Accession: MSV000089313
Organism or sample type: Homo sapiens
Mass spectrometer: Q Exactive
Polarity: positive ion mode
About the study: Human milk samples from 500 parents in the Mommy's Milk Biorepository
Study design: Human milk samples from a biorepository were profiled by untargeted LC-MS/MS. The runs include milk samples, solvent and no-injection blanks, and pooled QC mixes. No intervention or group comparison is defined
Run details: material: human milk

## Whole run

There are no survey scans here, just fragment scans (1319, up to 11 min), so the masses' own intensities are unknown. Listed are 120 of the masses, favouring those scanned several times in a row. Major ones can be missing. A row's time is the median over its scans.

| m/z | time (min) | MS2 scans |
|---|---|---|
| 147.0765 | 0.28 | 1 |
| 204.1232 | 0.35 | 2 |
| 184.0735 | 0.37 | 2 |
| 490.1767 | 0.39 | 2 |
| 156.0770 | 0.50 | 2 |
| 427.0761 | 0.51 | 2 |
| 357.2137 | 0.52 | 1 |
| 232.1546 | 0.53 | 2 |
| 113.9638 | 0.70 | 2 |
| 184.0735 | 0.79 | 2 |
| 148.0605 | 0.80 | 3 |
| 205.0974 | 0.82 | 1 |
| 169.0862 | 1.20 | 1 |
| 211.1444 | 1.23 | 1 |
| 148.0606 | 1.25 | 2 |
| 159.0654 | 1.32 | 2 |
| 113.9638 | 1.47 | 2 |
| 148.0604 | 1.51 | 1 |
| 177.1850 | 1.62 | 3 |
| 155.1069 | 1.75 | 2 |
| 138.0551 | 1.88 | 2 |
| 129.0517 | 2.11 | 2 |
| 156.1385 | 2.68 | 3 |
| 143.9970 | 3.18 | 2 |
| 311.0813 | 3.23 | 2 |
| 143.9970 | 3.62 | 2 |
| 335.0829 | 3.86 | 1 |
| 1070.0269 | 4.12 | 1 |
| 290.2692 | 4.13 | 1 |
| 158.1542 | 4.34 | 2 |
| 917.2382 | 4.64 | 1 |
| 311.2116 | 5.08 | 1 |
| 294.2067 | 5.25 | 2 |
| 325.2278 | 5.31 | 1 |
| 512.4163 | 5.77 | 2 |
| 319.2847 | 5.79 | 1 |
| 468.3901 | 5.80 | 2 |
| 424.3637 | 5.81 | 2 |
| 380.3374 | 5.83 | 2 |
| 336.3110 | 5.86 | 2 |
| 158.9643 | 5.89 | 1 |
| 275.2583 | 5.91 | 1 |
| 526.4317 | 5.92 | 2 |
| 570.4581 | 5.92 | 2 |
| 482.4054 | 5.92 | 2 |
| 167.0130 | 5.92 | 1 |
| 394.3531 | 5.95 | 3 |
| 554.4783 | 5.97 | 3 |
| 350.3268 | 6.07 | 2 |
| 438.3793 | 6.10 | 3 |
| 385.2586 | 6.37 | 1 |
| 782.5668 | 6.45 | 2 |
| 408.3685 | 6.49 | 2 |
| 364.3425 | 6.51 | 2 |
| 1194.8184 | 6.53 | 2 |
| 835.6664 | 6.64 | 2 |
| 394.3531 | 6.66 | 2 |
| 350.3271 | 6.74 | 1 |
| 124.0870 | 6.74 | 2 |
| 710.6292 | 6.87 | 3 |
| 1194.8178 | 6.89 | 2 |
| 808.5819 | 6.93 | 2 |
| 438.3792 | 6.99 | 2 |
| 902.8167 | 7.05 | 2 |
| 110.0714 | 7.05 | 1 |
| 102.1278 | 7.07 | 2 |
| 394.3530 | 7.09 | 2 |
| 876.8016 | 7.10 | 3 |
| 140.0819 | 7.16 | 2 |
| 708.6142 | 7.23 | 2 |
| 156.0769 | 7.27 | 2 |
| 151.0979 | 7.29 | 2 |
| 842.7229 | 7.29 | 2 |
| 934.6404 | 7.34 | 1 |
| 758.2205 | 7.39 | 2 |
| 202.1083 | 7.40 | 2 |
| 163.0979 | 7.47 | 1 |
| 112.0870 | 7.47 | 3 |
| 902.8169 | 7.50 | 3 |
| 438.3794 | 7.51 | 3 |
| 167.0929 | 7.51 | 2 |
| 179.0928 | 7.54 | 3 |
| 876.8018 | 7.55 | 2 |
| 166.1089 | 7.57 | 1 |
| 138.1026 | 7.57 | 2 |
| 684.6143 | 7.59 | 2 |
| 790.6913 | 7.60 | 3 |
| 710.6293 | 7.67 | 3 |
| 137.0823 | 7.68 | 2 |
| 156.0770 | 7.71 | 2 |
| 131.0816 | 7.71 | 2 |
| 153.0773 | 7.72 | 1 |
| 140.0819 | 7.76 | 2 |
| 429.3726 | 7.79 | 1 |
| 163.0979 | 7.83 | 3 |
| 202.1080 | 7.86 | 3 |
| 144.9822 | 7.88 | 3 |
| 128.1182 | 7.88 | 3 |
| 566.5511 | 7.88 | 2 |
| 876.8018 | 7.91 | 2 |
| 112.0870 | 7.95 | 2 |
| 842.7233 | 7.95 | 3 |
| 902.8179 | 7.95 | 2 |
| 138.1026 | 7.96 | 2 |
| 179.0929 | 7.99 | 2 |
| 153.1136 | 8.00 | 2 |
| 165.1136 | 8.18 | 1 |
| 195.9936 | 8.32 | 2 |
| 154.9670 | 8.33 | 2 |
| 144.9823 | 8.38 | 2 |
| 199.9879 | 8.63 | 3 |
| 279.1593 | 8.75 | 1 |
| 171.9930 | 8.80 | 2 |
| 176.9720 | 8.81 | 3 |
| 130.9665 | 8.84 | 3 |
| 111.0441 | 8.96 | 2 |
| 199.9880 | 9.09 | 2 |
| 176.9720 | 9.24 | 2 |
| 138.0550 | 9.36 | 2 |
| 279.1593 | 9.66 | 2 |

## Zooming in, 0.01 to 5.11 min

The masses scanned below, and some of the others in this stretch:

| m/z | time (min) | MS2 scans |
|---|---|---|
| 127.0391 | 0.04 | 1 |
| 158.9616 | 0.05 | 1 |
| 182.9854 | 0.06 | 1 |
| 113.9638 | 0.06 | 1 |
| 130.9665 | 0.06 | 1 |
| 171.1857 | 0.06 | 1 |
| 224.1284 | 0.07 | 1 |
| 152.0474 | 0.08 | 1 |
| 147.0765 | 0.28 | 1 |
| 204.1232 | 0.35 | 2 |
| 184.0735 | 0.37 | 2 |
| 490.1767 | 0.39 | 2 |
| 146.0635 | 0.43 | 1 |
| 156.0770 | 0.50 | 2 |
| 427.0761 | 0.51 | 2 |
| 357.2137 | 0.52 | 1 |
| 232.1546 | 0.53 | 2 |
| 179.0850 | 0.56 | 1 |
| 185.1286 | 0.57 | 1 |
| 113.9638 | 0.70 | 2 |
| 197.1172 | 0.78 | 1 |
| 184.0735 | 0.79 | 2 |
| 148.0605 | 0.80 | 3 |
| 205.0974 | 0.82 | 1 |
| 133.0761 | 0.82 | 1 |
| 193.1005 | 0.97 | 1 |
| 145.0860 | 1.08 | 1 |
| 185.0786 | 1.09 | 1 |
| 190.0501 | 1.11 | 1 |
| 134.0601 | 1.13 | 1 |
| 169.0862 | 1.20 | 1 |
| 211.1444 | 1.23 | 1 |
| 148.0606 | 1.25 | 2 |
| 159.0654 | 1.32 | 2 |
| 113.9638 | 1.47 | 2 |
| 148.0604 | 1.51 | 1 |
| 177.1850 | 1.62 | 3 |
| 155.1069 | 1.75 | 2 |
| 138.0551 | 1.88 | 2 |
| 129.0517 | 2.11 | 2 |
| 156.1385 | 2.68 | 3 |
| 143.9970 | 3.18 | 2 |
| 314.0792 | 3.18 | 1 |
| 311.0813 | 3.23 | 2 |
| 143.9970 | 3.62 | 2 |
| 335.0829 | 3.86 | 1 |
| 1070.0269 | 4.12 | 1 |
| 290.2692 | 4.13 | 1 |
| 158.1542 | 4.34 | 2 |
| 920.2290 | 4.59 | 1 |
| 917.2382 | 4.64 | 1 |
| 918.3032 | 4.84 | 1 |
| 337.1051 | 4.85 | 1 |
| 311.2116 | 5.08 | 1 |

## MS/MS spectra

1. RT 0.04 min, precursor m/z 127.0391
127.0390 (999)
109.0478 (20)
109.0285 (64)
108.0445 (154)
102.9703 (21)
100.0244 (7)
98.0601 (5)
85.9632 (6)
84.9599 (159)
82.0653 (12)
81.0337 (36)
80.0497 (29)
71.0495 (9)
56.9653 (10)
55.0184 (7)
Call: The ion is C6H7O3+.

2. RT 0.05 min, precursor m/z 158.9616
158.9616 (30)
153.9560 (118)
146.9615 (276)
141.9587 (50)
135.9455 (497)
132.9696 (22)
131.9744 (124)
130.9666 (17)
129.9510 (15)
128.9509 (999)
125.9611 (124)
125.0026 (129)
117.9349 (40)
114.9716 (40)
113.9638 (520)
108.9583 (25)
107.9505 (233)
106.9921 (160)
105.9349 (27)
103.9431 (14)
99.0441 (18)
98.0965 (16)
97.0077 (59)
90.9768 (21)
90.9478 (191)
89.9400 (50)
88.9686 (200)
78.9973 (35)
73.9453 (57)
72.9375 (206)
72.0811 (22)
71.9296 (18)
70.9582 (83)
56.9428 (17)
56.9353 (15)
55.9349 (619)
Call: Reads as salt cluster ion.

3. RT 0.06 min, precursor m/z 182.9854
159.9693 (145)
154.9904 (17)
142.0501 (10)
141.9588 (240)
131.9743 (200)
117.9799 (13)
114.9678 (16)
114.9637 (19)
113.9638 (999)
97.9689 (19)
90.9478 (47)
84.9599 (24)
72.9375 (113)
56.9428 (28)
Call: Reads as inorganic or metal-containing ion.

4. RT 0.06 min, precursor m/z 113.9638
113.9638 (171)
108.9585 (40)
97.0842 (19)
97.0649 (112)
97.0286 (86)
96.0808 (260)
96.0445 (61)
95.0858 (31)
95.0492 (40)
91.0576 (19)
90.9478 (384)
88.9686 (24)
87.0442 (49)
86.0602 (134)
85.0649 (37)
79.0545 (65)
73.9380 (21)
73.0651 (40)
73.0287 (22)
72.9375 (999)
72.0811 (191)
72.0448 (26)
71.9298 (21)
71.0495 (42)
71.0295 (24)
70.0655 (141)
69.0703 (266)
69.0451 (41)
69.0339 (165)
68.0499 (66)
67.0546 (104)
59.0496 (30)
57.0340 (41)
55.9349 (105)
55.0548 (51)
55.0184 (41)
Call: Probably not a sample metabolite as such: iron adduct ion, FeC2H4NO+.

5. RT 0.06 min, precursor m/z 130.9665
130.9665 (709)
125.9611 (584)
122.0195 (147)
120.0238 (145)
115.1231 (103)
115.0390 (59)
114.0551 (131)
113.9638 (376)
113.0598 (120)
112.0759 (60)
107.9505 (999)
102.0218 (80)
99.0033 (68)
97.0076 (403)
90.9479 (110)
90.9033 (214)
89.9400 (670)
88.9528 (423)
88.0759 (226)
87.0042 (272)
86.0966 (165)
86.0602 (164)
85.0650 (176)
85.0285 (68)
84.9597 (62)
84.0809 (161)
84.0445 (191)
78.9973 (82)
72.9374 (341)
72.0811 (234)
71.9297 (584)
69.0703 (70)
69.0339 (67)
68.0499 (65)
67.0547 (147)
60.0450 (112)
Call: Probably not a sample metabolite as such: iron adduct ion, FeC2H5NO2+.

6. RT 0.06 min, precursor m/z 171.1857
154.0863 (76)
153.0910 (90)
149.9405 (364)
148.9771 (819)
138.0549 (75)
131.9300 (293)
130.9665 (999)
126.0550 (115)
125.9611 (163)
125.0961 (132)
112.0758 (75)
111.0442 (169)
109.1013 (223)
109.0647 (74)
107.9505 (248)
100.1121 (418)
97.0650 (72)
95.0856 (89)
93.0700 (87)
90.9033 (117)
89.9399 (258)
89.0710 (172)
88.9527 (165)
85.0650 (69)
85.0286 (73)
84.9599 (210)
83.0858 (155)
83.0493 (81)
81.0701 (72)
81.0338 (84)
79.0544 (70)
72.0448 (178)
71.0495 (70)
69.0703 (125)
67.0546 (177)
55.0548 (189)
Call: The ion is C10H23N2+. This scan alone may not settle the call. Some main peaks are unassigned, so the spectrum may be mixed.

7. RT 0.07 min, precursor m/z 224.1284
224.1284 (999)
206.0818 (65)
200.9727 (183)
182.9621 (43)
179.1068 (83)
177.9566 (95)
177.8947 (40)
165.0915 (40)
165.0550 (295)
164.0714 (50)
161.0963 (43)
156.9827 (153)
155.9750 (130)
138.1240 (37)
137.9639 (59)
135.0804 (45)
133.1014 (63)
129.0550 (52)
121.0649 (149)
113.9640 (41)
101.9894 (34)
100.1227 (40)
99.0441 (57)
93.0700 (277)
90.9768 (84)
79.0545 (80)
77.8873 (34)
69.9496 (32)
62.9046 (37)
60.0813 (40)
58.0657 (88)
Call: The ion is C12H18NO3+. This scan alone may not settle the call.
Fragment ions: 79.0545 C6H7+; 93.0700 C7H9+; 99.0441 C5H7O2+; 121.0649 C8H9O+; 129.0550 C6H9O3+; 133.1014 C10H13+; 135.0804 C9H11O+; 161.0963 C11H13O+; 164.0714 C9H10NO2+; 165.0550 C9H9O3+; 165.0915 C10H13O2+; 179.1068 C11H15O2+; 224.1284 precursor

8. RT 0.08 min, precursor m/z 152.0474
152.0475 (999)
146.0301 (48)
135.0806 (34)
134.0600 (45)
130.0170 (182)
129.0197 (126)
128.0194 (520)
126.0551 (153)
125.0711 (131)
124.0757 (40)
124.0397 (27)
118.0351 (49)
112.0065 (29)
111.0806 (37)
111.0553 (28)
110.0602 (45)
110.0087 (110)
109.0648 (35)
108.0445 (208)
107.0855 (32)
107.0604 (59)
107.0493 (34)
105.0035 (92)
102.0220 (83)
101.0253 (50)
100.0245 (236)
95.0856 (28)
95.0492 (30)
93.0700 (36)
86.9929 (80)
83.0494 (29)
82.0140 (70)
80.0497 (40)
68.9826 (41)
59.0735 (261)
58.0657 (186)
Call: Small ions: 124.0397 C6H6NO2+, 108.0445 C6H6NO+, 107.0493 C7H7O+, 95.0492 C6H7O+, 83.0494 C5H7O+, 80.0497 C5H6N+, 58.0657 C3H8N+. No confident formula. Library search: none.

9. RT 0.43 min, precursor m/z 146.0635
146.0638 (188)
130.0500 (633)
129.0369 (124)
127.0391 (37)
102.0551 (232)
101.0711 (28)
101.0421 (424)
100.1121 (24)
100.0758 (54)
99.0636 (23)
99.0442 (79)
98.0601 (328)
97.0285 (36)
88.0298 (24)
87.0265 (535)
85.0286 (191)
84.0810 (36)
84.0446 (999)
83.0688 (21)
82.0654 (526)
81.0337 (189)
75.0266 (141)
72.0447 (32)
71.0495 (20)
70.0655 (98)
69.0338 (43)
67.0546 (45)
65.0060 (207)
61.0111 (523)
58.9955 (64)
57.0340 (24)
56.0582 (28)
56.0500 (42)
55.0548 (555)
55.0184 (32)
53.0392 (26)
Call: Tentative composition C6H12NOS+.
Fragment ions: 55.0548 C4H7+; 56.0500 C3H6N+; 58.9955 C2H3S+; 61.0111 C2H5S+; 65.0060 CH5OS+; 67.0546 C5H7+; 69.0338 C4H5O+; 70.0655 C4H8N+; 75.0266 C3H7S+; 81.0337 C5H5O+; 82.0654 C5H8N+; 84.0446 C4H6NO+; 87.0265 C4H7S+; 98.0601 C5H8NO+; 100.0758 C5H10NO+; 101.0421 C5H9S+; 129.0369 C6H9OS+; 146.0638 precursor
Possible structures for C6H11NOS [M+H]+ (probability): 5-methylsulfinylpentyl nitrile, C[S+]([O-])CCCCC#N 13%; none of these 87%

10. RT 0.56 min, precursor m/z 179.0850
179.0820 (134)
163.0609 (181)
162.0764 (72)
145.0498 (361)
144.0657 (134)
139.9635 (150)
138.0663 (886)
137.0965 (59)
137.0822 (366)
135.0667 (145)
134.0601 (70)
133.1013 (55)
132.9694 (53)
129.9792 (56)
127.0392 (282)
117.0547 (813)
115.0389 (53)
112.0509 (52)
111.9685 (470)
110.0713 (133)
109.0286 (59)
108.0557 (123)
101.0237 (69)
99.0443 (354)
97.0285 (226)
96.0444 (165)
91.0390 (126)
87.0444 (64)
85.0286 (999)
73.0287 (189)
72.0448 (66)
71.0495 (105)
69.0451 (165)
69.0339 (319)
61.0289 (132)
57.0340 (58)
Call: Small ions: 87.0444 C4H7O2+, 73.0287 C3H5O2+, 72.0448 C3H6NO+, 71.0495 C4H7O+, 61.0289 C2H5O2+, 57.0340 C3H5O+. No confident formula. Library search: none.

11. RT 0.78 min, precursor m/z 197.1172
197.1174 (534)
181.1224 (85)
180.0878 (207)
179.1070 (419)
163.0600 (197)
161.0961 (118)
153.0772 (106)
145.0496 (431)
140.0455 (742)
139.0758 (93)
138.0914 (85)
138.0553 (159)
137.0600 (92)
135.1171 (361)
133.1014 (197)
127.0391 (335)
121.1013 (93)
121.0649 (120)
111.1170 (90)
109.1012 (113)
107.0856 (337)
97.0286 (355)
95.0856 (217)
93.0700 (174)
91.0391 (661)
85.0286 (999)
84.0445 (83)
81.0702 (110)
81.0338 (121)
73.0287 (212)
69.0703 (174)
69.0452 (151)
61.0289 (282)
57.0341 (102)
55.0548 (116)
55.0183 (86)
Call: Precursor loses H2O to 179.1070, 2 H2O to 161.0961, CH2O2 + H2O to 133.1014. Small ions: 140.0455 C5H6N3O2+, 139.0758 C8H11O2+, 138.0914 C8H12NO+, 138.0553 C7H8NO2+, 137.0600 C8H9O2+, 135.1171 C10H15+, 133.1014 C10H13+, 127.0391 C6H7O3+, 121.1013 C9H13+, 121.0649 C8H9O+, 111.1170 C8H15+, 109.1012 C8H13+, 107.0856 C8H11+, 97.0286 C5H5O2+, 95.0856 C7H11+, 93.0700 C7H9+, 91.0391 C3H7O3+, 85.0286 C4H5O2+, 81.0702 C6H9+, 81.0338 C5H5O+, 73.0287 C3H5O2+, 69.0703 C5H9+, 61.0289 C2H5O2+, 55.0183 C3H3O+. No confident formula. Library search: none.

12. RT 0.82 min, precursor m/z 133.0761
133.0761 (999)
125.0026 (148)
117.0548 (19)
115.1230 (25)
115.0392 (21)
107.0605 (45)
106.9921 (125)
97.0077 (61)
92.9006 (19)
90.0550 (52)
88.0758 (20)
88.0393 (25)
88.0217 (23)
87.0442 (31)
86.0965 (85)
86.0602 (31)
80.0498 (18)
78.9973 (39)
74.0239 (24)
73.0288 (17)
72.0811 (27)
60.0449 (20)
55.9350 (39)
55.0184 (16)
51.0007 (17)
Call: Tentative composition C8H9N2+. This scan alone may not settle the call.

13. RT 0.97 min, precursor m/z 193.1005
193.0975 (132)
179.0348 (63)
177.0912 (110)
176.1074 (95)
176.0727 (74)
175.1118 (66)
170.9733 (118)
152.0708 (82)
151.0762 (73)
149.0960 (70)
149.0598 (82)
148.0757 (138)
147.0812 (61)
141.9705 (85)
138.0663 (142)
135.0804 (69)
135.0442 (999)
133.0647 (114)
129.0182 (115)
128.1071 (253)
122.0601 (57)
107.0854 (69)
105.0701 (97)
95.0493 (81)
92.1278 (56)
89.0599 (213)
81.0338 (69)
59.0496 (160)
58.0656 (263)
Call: Small ions: 128.1071 C7H14NO+, 105.0701 C8H9+, 89.0599 C4H9O2+, 59.0496 C3H7O+, 58.0656 C3H8N+. No confident formula. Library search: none.

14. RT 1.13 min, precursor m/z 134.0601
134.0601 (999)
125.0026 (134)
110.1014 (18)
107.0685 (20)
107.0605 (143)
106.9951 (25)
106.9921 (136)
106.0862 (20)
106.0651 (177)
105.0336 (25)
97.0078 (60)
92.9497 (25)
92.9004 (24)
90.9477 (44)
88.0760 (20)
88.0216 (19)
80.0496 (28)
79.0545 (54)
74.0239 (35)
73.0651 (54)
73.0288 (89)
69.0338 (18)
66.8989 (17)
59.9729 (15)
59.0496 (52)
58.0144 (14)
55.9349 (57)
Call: Tentative composition C8H8NO+.

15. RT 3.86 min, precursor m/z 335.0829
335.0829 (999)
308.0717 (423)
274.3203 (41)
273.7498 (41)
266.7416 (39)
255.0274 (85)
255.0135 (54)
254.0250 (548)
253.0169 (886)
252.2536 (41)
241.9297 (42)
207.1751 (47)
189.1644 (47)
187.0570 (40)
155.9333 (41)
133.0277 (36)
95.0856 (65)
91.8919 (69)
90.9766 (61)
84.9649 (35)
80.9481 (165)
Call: Precursor loses HCN to 308.0717. Small ions: 95.0856 C7H11+. No confident formula. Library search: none.

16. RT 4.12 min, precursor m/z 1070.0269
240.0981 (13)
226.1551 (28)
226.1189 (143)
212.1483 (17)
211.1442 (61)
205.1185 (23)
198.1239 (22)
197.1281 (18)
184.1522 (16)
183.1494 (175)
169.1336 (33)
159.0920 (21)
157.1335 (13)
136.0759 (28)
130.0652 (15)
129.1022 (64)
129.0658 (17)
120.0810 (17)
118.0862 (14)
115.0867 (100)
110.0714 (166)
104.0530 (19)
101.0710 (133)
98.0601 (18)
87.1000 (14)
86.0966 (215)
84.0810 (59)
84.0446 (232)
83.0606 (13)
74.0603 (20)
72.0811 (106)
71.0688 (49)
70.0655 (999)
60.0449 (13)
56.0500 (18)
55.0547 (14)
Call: Small ions: 129.1022 C6H13N2O+, 115.0867 C5H11N2O+, 110.0714 C5H8N3+, 101.0710 C4H9N2O+, 86.0966 C5H12N+, 84.0810 C5H10N+, 84.0446 C4H6NO+, 72.0811 C4H10N+, 70.0655 C4H8N+. No confident formula. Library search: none.

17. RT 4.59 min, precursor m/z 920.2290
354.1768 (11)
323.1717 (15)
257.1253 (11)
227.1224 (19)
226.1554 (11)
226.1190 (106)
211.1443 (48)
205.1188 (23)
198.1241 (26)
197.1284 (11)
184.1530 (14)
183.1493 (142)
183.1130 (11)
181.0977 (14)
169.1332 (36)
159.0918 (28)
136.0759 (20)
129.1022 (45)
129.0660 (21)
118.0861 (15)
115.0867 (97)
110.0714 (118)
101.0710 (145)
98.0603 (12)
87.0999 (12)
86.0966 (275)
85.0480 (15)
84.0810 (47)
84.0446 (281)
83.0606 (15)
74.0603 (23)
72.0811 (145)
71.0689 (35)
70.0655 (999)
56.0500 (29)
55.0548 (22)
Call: Small ions: 115.0867 C5H11N2O+, 110.0714 C5H8N3+, 101.0710 C4H9N2O+, 86.0966 C5H12N+, 84.0446 C4H6NO+, 72.0811 C4H10N+, 70.0655 C4H8N+. No confident formula. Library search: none.

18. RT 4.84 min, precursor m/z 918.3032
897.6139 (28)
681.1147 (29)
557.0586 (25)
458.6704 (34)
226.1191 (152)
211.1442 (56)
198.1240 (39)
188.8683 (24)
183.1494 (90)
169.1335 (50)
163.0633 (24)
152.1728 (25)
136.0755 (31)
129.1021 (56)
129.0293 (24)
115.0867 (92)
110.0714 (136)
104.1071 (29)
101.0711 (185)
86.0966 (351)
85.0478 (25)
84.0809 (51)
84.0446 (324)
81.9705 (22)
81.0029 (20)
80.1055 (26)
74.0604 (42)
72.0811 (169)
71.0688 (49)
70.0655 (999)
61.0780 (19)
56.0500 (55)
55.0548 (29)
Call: Small ions: 169.1335 C9H17N2O+, 129.1021 C6H13N2O+, 115.0867 C5H11N2O+, 110.0714 C5H8N3+, 101.0711 C4H9N2O+, 86.0966 C5H12N+, 84.0809 C5H10N+, 84.0446 C4H6NO+, 72.0811 C4H10N+, 70.0655 C4H8N+, 56.0500 C3H6N+. No confident formula. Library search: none.

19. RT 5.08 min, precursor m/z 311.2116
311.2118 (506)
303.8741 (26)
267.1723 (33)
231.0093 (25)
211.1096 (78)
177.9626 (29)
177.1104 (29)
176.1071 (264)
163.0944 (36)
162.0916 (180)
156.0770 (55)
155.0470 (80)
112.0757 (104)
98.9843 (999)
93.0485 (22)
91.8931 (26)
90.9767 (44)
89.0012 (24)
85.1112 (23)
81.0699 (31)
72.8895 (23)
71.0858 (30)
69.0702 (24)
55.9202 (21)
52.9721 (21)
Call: Small ions: 112.0757 C6H10NO+. No confident formula. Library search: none.

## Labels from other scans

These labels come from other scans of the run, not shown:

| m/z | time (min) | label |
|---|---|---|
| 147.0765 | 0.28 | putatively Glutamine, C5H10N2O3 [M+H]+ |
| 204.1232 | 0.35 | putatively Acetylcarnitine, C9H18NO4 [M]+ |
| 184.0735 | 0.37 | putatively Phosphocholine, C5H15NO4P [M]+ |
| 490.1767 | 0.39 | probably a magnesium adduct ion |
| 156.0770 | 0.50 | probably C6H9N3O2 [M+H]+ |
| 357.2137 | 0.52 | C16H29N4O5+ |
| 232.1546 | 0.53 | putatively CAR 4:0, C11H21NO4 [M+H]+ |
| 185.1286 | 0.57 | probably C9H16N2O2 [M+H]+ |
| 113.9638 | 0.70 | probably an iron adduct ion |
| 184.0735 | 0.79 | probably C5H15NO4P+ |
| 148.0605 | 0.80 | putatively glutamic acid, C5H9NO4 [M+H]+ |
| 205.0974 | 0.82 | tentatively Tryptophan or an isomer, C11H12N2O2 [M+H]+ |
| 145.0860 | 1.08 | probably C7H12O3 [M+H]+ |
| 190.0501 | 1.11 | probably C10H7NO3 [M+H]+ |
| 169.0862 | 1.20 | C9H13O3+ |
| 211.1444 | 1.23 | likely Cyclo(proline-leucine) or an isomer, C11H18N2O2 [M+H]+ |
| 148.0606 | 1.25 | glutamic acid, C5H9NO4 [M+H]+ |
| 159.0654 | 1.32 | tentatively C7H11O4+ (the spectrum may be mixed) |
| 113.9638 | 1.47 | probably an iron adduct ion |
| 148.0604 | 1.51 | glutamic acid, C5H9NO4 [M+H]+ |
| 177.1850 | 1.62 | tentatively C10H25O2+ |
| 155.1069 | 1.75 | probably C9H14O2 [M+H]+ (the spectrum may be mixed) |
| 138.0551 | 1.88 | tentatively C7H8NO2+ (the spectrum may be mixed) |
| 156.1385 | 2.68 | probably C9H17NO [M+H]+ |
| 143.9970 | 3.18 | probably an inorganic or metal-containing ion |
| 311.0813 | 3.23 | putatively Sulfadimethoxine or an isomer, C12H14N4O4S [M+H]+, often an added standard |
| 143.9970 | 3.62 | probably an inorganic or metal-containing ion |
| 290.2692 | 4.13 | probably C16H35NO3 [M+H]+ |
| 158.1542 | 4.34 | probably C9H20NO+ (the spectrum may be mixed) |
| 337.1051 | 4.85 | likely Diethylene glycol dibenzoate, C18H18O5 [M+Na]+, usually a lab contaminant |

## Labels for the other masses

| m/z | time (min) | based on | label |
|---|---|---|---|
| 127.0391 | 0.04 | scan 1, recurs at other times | probably C6H7O3+ (perhaps background, or a peak's tail) |
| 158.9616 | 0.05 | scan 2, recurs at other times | probably a salt cluster ion (perhaps background, or a peak's tail) |
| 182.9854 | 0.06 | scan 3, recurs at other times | probably an inorganic or metal-containing ion (perhaps background, or a peak's tail) |
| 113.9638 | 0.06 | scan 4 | probably an iron adduct ion |
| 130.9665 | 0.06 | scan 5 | probably an iron adduct ion |
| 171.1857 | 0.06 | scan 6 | probably C10H23N2+ (the spectrum may be mixed) |
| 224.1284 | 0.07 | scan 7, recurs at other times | probably C12H18NO3+ (perhaps background, or a peak's tail) |
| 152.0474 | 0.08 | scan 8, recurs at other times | unassigned (perhaps background, or a peak's tail) |
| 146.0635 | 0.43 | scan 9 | tentatively C6H12NOS+ |
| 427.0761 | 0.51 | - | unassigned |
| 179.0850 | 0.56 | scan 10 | unassigned |
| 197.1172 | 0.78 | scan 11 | unassigned |
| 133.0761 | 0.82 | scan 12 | tentatively C8H9N2+ |
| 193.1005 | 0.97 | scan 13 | unassigned |
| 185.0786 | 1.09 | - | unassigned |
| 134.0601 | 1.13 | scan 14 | tentatively C8H8NO+ |
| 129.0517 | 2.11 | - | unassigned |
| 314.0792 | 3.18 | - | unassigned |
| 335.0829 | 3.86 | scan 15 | unassigned |
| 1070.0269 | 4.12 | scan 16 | unassigned |
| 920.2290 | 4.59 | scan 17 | unassigned |
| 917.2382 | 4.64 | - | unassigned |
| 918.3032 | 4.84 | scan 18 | unassigned |
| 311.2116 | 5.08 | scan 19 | unassigned |